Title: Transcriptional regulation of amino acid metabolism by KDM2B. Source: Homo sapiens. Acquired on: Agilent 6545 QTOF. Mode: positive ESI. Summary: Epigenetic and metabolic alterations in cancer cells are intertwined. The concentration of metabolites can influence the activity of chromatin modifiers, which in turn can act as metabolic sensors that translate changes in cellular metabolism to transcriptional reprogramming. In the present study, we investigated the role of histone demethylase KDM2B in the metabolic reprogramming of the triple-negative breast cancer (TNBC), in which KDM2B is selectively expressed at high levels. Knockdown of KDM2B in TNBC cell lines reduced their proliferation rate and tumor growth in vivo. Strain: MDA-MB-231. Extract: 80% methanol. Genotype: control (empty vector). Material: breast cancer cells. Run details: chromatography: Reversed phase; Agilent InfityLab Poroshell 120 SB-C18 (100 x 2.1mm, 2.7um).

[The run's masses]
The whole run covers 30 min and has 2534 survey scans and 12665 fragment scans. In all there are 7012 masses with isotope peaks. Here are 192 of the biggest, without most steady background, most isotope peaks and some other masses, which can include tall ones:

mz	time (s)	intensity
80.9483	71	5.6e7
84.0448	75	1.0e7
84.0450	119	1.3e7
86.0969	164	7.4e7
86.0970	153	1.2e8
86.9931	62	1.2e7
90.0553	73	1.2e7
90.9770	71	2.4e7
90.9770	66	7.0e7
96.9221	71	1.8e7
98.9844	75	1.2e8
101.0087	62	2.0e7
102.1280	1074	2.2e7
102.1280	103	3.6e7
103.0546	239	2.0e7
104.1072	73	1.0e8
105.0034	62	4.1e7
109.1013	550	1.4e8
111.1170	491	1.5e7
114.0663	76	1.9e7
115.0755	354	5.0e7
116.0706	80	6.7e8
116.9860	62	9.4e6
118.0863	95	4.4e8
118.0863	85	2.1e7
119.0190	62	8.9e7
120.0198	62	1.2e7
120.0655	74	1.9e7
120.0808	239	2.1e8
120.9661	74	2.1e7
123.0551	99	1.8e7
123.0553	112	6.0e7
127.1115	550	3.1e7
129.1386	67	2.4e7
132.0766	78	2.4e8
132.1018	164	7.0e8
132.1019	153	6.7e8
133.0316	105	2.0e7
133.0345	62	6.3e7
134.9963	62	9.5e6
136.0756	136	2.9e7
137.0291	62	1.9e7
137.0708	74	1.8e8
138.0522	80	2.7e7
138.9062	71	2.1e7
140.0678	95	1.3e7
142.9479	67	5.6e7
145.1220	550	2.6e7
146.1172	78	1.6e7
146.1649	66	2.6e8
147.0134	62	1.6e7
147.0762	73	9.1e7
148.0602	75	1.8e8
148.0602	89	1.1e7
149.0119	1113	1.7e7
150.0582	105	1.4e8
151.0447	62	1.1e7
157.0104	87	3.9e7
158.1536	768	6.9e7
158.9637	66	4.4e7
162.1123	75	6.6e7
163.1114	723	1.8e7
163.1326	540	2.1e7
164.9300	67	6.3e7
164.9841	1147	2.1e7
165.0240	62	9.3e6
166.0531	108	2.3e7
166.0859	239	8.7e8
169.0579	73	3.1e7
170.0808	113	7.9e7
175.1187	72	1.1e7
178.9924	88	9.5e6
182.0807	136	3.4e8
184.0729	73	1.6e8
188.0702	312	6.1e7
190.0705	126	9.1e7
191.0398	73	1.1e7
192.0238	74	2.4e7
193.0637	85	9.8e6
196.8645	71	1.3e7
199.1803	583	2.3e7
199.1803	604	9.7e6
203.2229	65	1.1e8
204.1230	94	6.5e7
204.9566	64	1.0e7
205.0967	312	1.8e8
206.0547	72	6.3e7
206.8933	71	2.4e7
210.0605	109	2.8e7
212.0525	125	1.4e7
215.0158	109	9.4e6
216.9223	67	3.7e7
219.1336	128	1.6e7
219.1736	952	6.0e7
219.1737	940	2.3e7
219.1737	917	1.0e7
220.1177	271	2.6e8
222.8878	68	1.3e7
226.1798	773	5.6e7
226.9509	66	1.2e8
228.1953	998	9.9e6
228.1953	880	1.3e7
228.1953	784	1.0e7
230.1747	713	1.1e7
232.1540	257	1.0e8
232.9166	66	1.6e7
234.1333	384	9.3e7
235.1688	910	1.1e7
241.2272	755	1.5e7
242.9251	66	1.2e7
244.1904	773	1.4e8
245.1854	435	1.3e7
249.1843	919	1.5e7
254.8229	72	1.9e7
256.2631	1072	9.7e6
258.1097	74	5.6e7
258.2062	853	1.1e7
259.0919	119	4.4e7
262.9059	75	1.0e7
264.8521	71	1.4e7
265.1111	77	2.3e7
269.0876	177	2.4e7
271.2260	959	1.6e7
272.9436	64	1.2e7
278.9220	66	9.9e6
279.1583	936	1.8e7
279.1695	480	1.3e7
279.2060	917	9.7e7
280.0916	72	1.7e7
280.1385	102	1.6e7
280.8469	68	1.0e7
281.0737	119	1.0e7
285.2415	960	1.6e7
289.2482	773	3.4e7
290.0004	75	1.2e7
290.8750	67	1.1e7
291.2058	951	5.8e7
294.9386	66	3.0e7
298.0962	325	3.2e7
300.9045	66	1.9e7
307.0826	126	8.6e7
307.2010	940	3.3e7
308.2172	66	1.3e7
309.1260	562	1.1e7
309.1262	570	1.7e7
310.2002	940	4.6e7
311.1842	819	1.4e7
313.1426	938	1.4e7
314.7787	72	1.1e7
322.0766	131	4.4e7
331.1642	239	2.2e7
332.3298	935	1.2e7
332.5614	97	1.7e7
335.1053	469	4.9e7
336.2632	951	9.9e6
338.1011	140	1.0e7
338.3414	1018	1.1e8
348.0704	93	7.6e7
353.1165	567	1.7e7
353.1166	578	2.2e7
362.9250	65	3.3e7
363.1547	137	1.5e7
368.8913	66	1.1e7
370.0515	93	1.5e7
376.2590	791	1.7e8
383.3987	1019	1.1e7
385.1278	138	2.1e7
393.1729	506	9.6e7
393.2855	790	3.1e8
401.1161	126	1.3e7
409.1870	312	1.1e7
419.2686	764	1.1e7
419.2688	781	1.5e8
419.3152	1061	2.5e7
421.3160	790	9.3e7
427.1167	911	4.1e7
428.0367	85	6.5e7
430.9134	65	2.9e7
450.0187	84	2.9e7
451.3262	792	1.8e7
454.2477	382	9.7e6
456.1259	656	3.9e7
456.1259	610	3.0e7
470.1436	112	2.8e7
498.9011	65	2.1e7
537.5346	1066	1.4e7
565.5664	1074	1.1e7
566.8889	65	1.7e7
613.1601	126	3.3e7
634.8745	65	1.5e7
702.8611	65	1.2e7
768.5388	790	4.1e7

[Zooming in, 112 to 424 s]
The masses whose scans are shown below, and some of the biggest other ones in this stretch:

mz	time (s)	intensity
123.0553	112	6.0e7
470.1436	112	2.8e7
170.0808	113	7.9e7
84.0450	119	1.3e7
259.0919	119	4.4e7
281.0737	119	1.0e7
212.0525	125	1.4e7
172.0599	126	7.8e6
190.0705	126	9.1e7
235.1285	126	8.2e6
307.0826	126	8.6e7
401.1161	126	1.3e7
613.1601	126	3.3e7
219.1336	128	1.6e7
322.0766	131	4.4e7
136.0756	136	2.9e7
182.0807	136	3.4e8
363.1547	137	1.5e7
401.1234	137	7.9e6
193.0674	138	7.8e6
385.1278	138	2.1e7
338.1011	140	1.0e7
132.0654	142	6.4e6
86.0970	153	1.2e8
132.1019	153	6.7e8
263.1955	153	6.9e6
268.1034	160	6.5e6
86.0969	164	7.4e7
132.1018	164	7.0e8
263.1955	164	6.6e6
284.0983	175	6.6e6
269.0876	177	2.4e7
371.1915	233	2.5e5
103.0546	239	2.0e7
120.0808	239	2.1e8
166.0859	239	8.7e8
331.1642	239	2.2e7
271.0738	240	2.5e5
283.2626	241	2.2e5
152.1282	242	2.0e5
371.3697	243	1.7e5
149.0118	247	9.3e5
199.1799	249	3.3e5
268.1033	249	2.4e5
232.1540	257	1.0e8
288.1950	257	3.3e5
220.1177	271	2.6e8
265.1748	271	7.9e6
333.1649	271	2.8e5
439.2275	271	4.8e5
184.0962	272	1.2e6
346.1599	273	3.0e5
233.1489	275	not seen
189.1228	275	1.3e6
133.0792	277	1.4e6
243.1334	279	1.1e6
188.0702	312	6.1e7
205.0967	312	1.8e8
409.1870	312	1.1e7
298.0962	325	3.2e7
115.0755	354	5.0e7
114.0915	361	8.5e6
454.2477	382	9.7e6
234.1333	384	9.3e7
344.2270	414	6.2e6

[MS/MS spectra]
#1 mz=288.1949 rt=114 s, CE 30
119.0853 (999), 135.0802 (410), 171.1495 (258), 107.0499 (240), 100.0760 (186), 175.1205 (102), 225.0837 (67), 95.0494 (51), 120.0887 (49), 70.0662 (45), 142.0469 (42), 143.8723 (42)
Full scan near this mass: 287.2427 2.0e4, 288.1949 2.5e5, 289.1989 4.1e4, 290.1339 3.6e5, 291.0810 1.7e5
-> Ion C18H26NO2+, likely [M+NH4]+ of C18H22O2; structure open.
Peak formulas, by exact mass: 95.0494 = C6H7O+ loss of C12H19NO; 107.0499 = C7H7O+ loss of C11H19NO; 119.0853 = C9H11+ loss of C9H15NO2; 135.0802 = C9H11O+ loss of C9H15NO

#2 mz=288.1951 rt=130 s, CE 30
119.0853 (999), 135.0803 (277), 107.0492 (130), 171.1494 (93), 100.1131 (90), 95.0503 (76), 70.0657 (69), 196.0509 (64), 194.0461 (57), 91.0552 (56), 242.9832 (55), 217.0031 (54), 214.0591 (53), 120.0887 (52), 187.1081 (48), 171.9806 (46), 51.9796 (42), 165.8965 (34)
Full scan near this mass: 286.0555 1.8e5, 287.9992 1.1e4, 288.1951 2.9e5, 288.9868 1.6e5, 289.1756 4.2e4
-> Ion C18H26NO2+, likely [M+NH4]+ of C18H22O2; structure open. Class: Benzene and substituted derivatives.
Peak formulas, by exact mass: 91.0552 = C7H7+ loss of C11H19NO2; 95.0503 = C6H7O+ loss of C12H19NO; 107.0492 = C7H7O+ loss of C11H19NO; 119.0853 = C9H11+ loss of C9H15NO2; 135.0803 = C9H11O+ loss of C9H15NO

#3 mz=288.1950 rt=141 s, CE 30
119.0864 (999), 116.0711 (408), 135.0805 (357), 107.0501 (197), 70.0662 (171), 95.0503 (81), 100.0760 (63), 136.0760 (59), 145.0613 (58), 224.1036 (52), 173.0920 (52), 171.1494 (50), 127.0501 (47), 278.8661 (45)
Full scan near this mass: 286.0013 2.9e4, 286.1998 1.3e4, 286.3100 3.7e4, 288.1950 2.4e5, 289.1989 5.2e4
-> Composition C18H26NO2+; not identified further.
Peak formulas, by exact mass: 95.0503 = C6H7O+ loss of C12H19NO; 107.0501 = C7H7O+ loss of C11H19NO; 119.0864 = C9H11+ loss of C9H15NO2; 135.0805 = C9H11O+ loss of C9H15NO

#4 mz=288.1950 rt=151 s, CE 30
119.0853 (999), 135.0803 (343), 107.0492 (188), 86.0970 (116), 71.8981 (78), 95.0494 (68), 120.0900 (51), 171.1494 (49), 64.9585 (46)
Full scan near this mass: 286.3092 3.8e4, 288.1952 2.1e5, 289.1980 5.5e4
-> Ion C18H26NO2+, likely [M+NH4]+ of C18H22O2; structure open. Class: Benzene and substituted derivatives.
Chance of each structure for C18H22O2 [M+NH4]+: 10% Dicumyl peroxide, CC(C)(OOC(C)(C)c1ccccc1)c1ccccc1; 90% something else
Peak formulas, by exact mass: 95.0494 = C6H7O+ loss of C12H19NO; 107.0492 = C7H7O+ loss of C11H19NO; 119.0853 = C9H11+ loss of C9H15NO2; 135.0803 = C9H11O+ loss of C9H15NO

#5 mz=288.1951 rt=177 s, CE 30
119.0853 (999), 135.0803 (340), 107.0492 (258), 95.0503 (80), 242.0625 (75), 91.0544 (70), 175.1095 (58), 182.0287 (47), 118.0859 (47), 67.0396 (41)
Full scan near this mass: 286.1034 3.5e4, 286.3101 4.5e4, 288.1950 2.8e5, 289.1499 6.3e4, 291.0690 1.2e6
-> Ion C18H26NO2+, likely [M+NH4]+ of C18H22O2; structure open. Class: Benzene and substituted derivatives.
Chance of each structure for C18H22O2 [M+NH4]+: 10% Dicumyl peroxide, CC(C)(OOC(C)(C)c1ccccc1)c1ccccc1; 90% something else
Peak formulas, by exact mass: 91.0544 = C7H7+ loss of C11H19NO2; 95.0503 = C6H7O+ loss of C12H19NO; 107.0492 = C7H7O+ loss of C11H19NO; 119.0853 = C9H11+ loss of C9H15NO2; 135.0803 = C9H11O+ loss of C9H15NO

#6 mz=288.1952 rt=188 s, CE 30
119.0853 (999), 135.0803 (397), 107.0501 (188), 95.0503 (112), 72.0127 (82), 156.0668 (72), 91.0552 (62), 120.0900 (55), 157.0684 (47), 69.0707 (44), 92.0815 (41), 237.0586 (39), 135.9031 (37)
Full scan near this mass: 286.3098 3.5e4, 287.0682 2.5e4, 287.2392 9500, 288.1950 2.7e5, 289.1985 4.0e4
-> Ion C18H26NO2+, likely [M+NH4]+ of C18H22O2; structure open.
Chance of each structure for C18H22O2 [M+NH4]+: 10% Dicumyl peroxide, CC(C)(OOC(C)(C)c1ccccc1)c1ccccc1; 90% something else
Peak formulas, by exact mass: 69.0707 = C5H9+; 91.0552 = C7H7+ loss of C11H19NO2; 95.0503 = C6H7O+ loss of C12H19NO; 107.0501 = C7H7O+ loss of C11H19NO; 119.0853 = C9H11+ loss of C9H15NO2; 135.0803 = C9H11O+ loss of C9H15NO

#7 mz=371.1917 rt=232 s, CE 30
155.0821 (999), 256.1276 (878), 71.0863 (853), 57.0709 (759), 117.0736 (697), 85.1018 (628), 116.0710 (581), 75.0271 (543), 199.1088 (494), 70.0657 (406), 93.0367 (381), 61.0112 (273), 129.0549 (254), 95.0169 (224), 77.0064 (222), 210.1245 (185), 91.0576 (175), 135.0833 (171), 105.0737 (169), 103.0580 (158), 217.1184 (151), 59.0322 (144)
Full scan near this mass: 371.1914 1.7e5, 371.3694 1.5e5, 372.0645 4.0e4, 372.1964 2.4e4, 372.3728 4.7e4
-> Ion formula probably C16H27N4O6+. The call may need more than this one scan.
Peak formulas, by exact mass: 57.0709 = C4H9+; 70.0657 = C4H8N+; 71.0863 = C5H11+; 85.1018 = C6H13+; 116.0710 = C5H10NO2+; 129.0549 = C6H9O3+; 155.0821 = C7H11N2O2+; 199.1088 = C9H15N2O3+ loss of C7H12N2O3; 210.1245 = C10H16N3O2+ loss of C6H11NO4; 217.1184 = C9H17N2O4+ loss of C7H10N2O2

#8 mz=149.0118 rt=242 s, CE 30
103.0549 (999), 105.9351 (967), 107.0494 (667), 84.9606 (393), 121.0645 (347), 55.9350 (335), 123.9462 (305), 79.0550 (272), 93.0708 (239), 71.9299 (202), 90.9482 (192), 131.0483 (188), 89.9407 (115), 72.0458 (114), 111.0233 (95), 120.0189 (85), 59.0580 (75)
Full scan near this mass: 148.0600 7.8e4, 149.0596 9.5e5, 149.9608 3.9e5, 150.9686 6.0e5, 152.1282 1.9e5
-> Probably not a sample metabolite as such: iron adduct ion, FeCH9N4O+.

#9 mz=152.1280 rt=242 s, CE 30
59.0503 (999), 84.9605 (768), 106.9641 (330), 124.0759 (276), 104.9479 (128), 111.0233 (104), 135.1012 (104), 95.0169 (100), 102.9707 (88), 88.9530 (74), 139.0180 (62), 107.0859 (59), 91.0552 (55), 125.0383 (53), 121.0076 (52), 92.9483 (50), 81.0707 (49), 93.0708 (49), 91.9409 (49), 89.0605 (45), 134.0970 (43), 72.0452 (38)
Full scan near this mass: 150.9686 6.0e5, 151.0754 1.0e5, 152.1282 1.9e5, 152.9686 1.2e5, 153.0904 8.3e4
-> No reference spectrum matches. No formula scored well. Neutral losses: NH3 to 135.1012.

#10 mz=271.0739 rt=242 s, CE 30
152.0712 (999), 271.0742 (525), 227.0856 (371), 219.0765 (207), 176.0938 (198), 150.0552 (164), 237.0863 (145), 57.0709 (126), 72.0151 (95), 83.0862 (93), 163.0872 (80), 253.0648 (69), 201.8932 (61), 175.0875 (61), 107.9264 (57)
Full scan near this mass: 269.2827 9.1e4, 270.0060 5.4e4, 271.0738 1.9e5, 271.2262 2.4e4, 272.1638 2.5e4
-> Ion formula probably C11H15N2O4S+.
Chance of each structure for C11H14N2O4S [M+H]+: 49% Cc1ncc(CO)c(C2NC(C(=O)O)CS2)c1O; 51% something else
Peak formulas, by exact mass: 57.0709 = C4H9+; 83.0862 = C6H11+ loss of C5H4N2O4S; 150.0552 = C8H8NO2+ loss of C3H7NO2S; 152.0712 = C8H10NO2+ loss of C3H5NO2S; 163.0872 = C9H11N2O+ loss of C2H4O3S; 175.0875 = C10H11N2O+ loss of CH4O3S; 219.0765 = C11H11N2O3+; 227.0856 = C10H15N2O2S+ loss of CO2; 253.0648 = C11H13N2O3S+ loss of H2O; 271.0742 = precursor

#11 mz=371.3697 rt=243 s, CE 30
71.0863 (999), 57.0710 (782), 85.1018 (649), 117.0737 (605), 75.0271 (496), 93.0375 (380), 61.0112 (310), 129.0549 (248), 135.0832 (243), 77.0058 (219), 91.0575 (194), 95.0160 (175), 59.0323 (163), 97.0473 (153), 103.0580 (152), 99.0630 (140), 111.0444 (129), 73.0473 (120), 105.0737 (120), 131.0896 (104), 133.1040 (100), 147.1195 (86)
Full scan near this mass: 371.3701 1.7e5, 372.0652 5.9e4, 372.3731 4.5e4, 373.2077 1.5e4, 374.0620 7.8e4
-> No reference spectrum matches. No formula scored well. Low-mass fragments fit 129.0549 C6H9O3+, 111.0444 C6H7O2+, 85.1018 C6H13+.

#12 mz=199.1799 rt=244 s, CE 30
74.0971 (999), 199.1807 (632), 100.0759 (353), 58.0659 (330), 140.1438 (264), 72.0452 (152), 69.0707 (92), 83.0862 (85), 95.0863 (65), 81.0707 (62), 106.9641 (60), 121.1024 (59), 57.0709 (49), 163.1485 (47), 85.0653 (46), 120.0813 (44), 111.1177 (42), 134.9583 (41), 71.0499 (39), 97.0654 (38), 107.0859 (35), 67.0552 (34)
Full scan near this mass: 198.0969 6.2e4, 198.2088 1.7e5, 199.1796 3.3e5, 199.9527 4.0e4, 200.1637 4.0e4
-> Ion formula probably C11H23N2O+.
Peak formulas, by exact mass: 57.0709 = C4H9+ loss of C7H14N2O; 58.0659 = C3H8N+ loss of C8H15NO; 69.0707 = C5H9+ loss of C6H14N2O; 72.0452 = C3H6NO+ loss of C8H17N; 74.0971 = C4H12N+ loss of C7H11NO; 81.0707 = C6H9+ loss of C5H14N2O; 83.0862 = C6H11+ loss of C5H12N2O; 85.0653 = C5H9O+ loss of C6H14N2; 95.0863 = C7H11+ loss of C4H12N2O; 100.0759 = C5H10NO+ loss of C6H13N; 111.1177 = C8H15+ loss of C3H8N2O; 121.1024 = C9H13+; 140.1438 = C9H18N+ loss of C2H5NO; 199.1807 = precursor

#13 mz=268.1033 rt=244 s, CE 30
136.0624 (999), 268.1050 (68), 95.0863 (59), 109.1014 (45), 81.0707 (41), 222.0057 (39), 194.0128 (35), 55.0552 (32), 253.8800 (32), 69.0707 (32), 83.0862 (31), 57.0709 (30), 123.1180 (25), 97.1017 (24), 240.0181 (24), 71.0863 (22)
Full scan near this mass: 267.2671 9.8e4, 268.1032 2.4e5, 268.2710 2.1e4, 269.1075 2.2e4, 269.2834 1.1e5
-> Likely Adenosine, Nc1ncnc2c1ncn2C1OC(CO)C(O)C1O or a close isomer (C10H13N5O4, [M+H]+). Class: Purine nucleosides.
Chance of each structure for C10H13N5O4 [M+H]+: 40% Adenosine, Nc1ncnc2c1ncn2C1OC(CO)C(O)C1O; 60% something else
Peak formulas, by exact mass: 81.0707 = C6H9+ loss of C4H5N5O4; 95.0863 = C7H11+ loss of C3H3N5O4; 136.0624 = C5H6N5+ loss of C5H8O4; 268.1050 = precursor

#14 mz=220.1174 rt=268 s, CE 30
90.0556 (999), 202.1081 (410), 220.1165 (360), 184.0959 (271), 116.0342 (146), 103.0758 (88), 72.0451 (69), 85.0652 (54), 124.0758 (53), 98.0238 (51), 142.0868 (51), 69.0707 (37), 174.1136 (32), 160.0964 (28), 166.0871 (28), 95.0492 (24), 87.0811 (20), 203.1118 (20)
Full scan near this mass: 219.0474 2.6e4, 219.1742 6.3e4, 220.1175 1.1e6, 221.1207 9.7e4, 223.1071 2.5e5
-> C9H17NO5, seen as [M+H]+. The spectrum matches pantothenic acid, C(=O)(O)CCNC(=O)C(O)C(C)(C)CO (MSI level 2).
Peak formulas, by exact mass: 69.0707 = C5H9+ loss of C4H9NO5; 72.0451 = C3H6NO+ loss of C6H12O4; 85.0652 = C5H9O+ loss of C4H9NO4; 87.0811 = C5H11O+ loss of C4H7NO4; 90.0556 = C3H8NO2+ loss of C6H10O3; 95.0492 = C6H7O+; 98.0238 = C4H4NO2+; 103.0758 = C5H11O2+ (piece *C(O)C(C)(C)CO); 116.0342 = C4H6NO3+ (piece *C(=O)NCCC(=O)O); 124.0758 = C7H10NO+; 142.0868 = C7H12NO2+ loss of C2H6O3; 160.0964 = C7H14NO3+ (piece *CNC(=O)C(O)C(C)(C)CO); 166.0871 = C9H12NO2+ loss of 3 H2O; 174.1136 = C8H16NO3+ loss of CH2O2; 202.1081 = C9H16NO4+ loss of H2O; 220.1165 = precursor

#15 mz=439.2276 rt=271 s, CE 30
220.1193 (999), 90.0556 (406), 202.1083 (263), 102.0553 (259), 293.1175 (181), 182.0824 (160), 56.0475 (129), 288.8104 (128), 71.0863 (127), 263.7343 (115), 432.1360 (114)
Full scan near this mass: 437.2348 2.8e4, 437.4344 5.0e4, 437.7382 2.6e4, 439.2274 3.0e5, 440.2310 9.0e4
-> Elutes with scan 14, and together they fit one molecule, C9H17NO5, as [M+H]+ there and [2M+H]+ here. The ion is then C18H35N2O10+.
Peak formulas, by exact mass: 71.0863 = C5H11+; 90.0556 = C3H8NO2+; 102.0553 = C4H8NO2+; 182.0824 = C9H12NO3+; 202.1083 = C9H16NO4+; 220.1193 = C9H18NO5+

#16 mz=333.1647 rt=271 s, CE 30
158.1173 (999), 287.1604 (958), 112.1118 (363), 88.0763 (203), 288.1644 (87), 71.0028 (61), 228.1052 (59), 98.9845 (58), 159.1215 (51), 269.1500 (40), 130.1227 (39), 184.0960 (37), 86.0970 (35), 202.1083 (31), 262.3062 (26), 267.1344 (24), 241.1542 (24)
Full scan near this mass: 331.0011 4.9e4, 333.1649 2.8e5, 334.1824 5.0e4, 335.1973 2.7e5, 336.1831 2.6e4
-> Ion C14H25N2O7+, likely [M+H]+ of C14H24N2O7; structure open. Class: Carboxylic acids and derivatives.
Chance of each structure for C14H24N2O7 [M+H]+: 12% CC(C)CC(NC(C)C(=O)NC(CCC(=O)O)C(=O)O)C(=O)O (in silico); 5% CCC(C)C(NC(C)C(=O)NC(CCC(=O)O)C(=O)O)C(=O)O (in silico); 83% something else
Peak formulas, by exact mass: 88.0763 = C4H10NO+; 112.1118 = C7H14N+; 158.1173 = C8H16NO2+ loss of C6H9NO5; 269.1500 = C13H21N2O4+ loss of CH2O2 + H2O; 287.1604 = C13H23N2O5+ loss of CH2O2

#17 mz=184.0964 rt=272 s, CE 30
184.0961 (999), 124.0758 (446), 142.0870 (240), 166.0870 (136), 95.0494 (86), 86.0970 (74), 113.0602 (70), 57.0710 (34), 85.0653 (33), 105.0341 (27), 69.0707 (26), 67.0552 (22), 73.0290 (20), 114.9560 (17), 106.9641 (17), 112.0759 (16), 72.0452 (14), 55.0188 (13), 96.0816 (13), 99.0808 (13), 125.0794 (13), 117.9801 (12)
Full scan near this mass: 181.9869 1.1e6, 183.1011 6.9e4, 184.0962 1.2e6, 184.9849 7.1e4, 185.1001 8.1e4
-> Elutes with scan 14, and together they fit one molecule, C9H17NO5, as [M+H]+ there and [M+H-2H2O]+ here. So this ion is probably C9H14NO3+.
Peak formulas, by exact mass: 57.0710 = C4H9+ loss of C5H5NO3; 67.0552 = C5H7+ loss of C4H7NO3; 69.0707 = C5H9+ loss of C4H5NO3; 73.0290 = C3H5O2+ loss of C6H9NO; 85.0653 = C5H9O+ loss of C4H5NO2; 86.0970 = C5H12N+ loss of C4H2O3; 95.0494 = C6H7O+ loss of C3H7NO2; 105.0341 = C7H5O+; 113.0602 = C6H9O2+ loss of C3H5NO; 124.0758 = C7H10NO+ loss of C2H4O2; 142.0870 = C7H12NO2+ loss of C2H2O; 166.0870 = C9H12NO2+ loss of H2O; 184.0961 = precursor

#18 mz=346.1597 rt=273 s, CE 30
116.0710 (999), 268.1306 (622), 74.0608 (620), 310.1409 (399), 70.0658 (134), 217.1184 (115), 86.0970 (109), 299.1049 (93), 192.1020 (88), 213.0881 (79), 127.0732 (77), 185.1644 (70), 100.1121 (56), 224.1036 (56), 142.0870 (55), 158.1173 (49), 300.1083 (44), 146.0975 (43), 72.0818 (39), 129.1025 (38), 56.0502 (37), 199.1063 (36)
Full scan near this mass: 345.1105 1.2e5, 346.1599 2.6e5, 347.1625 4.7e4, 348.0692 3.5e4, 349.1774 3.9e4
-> Ion C14H24N3O7+, likely [M+H]+ of C14H23N3O7; structure open.
Peak formulas, by exact mass: 70.0658 = C4H8N+; 74.0608 = C3H8NO+; 86.0970 = C5H12N+; 100.1121 = C6H14N+; 116.0710 = C5H10NO2+; 142.0870 = C7H12NO2+; 146.0975 = C10H12N+; 158.1173 = C8H16NO2+ loss of C6H8N2O5; 192.1020 = C11H14NO2+ loss of C3H10N2O5; 213.0881 = C9H13N2O4+ loss of C5H11NO3; 217.1184 = C9H17N2O4+ loss of C5H7NO3; 224.1036 = C10H14N3O3+ loss of C4H10O4; 268.1306 = C12H18N3O4+ loss of C2H6O3; 310.1409 = C14H20N3O5+ loss of 2 H2O

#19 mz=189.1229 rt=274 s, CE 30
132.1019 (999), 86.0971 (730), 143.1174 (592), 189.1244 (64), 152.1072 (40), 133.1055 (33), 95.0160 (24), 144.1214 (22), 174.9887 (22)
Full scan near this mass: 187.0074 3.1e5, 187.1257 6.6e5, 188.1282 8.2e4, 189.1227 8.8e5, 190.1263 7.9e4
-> Ion C8H17N2O3+, likely [M+H]+ of C8H16N2O3; structure open. Class: Carboxylic acids and derivatives.
Chance of each structure for C8H16N2O3 [M+H]+: 15% Gly-Ile, CCC(C)C(NC(=O)CN)C(=O)O; 12% Gly-Leu, CC(C)CC(NC(=O)CN)C(=O)O; 73% something else
Peak formulas, by exact mass: 86.0971 = C5H12N+ loss of C3H5NO3; 132.1019 = C6H14NO2+ loss of C2H3NO; 143.1174 = C7H15N2O+ loss of CH2O2; 189.1244 = precursor

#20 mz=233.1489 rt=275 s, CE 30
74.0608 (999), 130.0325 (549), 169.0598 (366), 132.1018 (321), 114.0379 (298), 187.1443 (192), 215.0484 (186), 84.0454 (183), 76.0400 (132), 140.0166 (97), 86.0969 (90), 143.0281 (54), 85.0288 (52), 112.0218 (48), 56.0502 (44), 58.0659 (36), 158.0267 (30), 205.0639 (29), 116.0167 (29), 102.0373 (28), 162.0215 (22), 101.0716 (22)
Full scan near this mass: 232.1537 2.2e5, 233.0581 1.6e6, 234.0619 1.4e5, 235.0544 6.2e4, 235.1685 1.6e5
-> Ion C10H21N2O4+, likely [M+H]+ of C10H20N2O4; structure open.
Peak formulas, by exact mass: 56.0502 = C3H6N+ loss of C7H15NO4; 74.0608 = C3H8NO+ loss of C7H13NO3; 76.0400 = C2H6NO2+ loss of C8H15NO2; 84.0454 = C4H6NO+ loss of C6H15NO3; 85.0288 = C4H5O2+ loss of C6H16N2O2; 86.0969 = C5H12N+ loss of C5H9NO4; 132.1018 = C6H14NO2+ loss of C4H7NO2; 187.1443 = C9H19N2O2+ loss of CH2O2

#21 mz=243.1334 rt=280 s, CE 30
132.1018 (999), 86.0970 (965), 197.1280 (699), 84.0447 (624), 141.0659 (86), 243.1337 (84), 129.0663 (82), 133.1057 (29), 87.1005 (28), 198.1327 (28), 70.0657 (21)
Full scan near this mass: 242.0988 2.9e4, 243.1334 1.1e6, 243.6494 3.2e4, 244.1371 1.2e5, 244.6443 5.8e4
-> Ion C11H19N2O4+, likely [M+H]+ of C11H18N2O4; structure open.
Chance of each structure for C11H18N2O4 [M+H]+: 13% Pyroglutamylleucine, CC(C)CC(NC(=O)C1CCC(=O)N1)C(=O)O; 3% CC(C)CC1NC(=O)C(CCC(=O)O)NC1=O; 84% something else
Peak formulas, by exact mass: 84.0447 = C4H6NO+ loss of C7H13NO3; 86.0970 = C5H12N+ loss of C6H7NO4; 129.0663 = C5H9N2O2+ loss of C6H10O2; 132.1018 = C6H14NO2+ loss of C5H5NO2; 141.0659 = C6H9N2O2+ loss of C5H10O2; 243.1337 = precursor

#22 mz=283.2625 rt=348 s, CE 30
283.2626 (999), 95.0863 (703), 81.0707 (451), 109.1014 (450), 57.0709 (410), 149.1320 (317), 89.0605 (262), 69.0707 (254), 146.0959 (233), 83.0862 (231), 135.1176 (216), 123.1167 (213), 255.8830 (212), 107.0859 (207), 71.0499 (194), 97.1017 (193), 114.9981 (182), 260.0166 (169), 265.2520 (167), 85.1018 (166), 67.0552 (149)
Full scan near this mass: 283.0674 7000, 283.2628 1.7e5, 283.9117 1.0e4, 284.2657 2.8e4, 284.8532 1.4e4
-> Ion C18H35O2+, likely [M+H]+ of C18H34O2; structure open.
Peak formulas, by exact mass: 57.0709 = C4H9+; 67.0552 = C5H7+; 69.0707 = C5H9+; 71.0499 = C4H7O+; 81.0707 = C6H9+; 83.0862 = C6H11+; 85.1018 = C6H13+ loss of C12H22O2; 95.0863 = C7H11+ loss of C11H24O2; 97.1017 = C7H13+ loss of C11H22O2; 107.0859 = C8H11+; 109.1014 = C8H13+ loss of C10H22O2; 123.1167 = C9H15+ loss of C9H20O2; 135.1176 = C10H15+; 149.1320 = C11H17+; 283.2626 = precursor

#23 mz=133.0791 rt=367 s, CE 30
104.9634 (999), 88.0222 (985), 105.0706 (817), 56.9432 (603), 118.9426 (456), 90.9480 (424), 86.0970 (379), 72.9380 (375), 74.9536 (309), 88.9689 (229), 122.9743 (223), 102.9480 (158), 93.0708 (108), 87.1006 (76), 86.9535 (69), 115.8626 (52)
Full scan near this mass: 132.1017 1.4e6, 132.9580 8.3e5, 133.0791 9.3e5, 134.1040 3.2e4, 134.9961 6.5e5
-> Ion formula probably C5H13N2S+. Some main peaks are unassigned, so the spectrum may be mixed.

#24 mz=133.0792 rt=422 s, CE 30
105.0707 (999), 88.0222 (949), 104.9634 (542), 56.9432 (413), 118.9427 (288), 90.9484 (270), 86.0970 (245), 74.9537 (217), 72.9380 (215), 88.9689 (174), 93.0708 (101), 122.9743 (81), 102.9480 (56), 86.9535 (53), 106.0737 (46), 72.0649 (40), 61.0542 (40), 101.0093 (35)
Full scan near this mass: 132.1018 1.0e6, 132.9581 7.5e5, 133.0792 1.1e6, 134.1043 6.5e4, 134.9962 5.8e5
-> Ion formula probably C5H13N2S+. Some main peaks are unassigned, so the spectrum may be mixed.

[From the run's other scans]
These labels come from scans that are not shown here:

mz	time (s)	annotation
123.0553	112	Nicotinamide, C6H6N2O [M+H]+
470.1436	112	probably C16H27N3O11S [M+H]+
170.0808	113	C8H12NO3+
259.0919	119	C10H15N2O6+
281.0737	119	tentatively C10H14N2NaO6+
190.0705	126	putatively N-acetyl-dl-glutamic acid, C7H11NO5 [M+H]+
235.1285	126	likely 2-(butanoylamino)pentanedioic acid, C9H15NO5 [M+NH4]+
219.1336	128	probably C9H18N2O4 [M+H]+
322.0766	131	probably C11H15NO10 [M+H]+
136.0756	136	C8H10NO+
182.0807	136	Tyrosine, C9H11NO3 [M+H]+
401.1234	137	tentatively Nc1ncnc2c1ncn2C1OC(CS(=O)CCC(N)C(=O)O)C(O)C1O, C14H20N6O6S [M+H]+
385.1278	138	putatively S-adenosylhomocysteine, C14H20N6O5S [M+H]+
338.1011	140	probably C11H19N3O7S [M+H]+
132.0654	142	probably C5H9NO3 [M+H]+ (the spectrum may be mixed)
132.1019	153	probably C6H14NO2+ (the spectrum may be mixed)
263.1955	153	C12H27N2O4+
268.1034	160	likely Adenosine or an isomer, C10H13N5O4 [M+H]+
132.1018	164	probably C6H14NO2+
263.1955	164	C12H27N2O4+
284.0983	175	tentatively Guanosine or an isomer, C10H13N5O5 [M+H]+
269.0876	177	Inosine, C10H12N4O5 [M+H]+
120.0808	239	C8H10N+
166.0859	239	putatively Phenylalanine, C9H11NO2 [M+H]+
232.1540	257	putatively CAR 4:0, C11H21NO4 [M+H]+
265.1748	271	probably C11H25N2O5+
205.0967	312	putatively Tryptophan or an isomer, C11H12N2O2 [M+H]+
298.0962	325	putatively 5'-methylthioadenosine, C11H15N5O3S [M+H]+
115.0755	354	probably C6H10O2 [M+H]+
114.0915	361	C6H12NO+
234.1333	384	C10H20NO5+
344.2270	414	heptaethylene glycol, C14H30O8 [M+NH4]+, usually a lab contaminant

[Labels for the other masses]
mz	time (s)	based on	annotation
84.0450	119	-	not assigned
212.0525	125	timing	probably [M+Na]+ of the molecule that gives 190.0705 (putatively N-acetyl-dl-glutamic acid)
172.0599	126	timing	probably [M+H-H2O]+ of the molecule that gives 190.0705 (putatively N-acetyl-dl-glutamic acid)
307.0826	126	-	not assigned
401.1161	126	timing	probably [2M+Na]+ of the molecule that gives 190.0705 (putatively N-acetyl-dl-glutamic acid)
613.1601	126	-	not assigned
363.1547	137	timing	probably [2M+H]+ of the molecule that gives 182.0807 (Tyrosine)
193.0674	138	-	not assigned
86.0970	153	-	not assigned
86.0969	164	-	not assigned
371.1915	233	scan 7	tentatively C16H27N4O6+
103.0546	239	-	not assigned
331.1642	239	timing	probably [2M+H]+ of the molecule that gives 166.0859 (putatively Phenylalanine)
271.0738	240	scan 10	tentatively C11H15N2O4S+
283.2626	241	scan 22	probably C18H34O2 [M+H]+
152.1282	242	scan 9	not assigned
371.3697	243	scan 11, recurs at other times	not assigned (perhaps background, or a peak's tail)
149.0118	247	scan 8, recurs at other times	probably an iron adduct ion (perhaps background, or a peak's tail)
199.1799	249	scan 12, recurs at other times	tentatively C11H23N2O+ (perhaps background, or a peak's tail)
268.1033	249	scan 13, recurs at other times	likely Adenosine or an isomer, C10H13N5O4 [M+H]+ (perhaps background, or a peak's tail)
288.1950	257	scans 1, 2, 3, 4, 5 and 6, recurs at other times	probably C18H22O2 [M+NH4]+ (perhaps background, or a peak's tail)
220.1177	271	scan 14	putatively pantothenic acid, C9H17NO5 [M+H]+
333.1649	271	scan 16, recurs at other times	probably C14H24N2O7 [M+H]+ (perhaps background, or a peak's tail)
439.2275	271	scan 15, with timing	probably [2M+H]+ of the molecule that gives 220.1177 (putatively pantothenic acid)
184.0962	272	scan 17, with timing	probably [M+H-2H2O]+ of the molecule that gives 220.1177 (putatively pantothenic acid)
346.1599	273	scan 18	probably C14H23N3O7 [M+H]+
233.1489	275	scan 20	probably C10H20N2O4 [M+H]+ (not in the survey scan, so doubtful)
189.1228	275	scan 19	probably C8H16N2O3 [M+H]+
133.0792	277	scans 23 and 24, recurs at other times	tentatively C5H13N2S+ (the spectrum may be mixed) (perhaps background, or a peak's tail)
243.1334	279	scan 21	probably C11H18N2O4 [M+H]+
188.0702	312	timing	probably [M+H-NH3]+ of the molecule that gives 205.0967 (putatively Tryptophan or an isomer)
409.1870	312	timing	probably [2M+H]+ of the molecule that gives 205.0967 (putatively Tryptophan or an isomer)
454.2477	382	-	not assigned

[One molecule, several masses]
- At 126 s, 4 masses probably come from one molecule, putatively N-acetyl-dl-glutamic acid (C7H11NO5): 190.0705 [M+H]+, 212.0525 [M+Na]+, 172.0599 [M+H-H2O]+ and 401.1161 [2M+Na]+.
- At 136 s, 2 masses probably come from one molecule, Tyrosine (C9H11NO3): 182.0807 [M+H]+ and 363.1547 [2M+H]+.
- At 239 s, 2 masses probably come from one molecule, putatively Phenylalanine (C9H11NO2): 166.0859 [M+H]+ and 331.1642 [2M+H]+.
- At 271 s, 3 masses probably come from one molecule, putatively pantothenic acid (C9H17NO5): 220.1177 [M+H]+, 184.0962 [M+H-2H2O]+ and 439.2275 [2M+H]+.
- At 312 s, 3 masses probably come from one molecule, putatively Tryptophan or an isomer (C11H12N2O2): 205.0967 [M+H]+, 409.1870 [2M+H]+ and 188.0702 [M+H-NH3]+.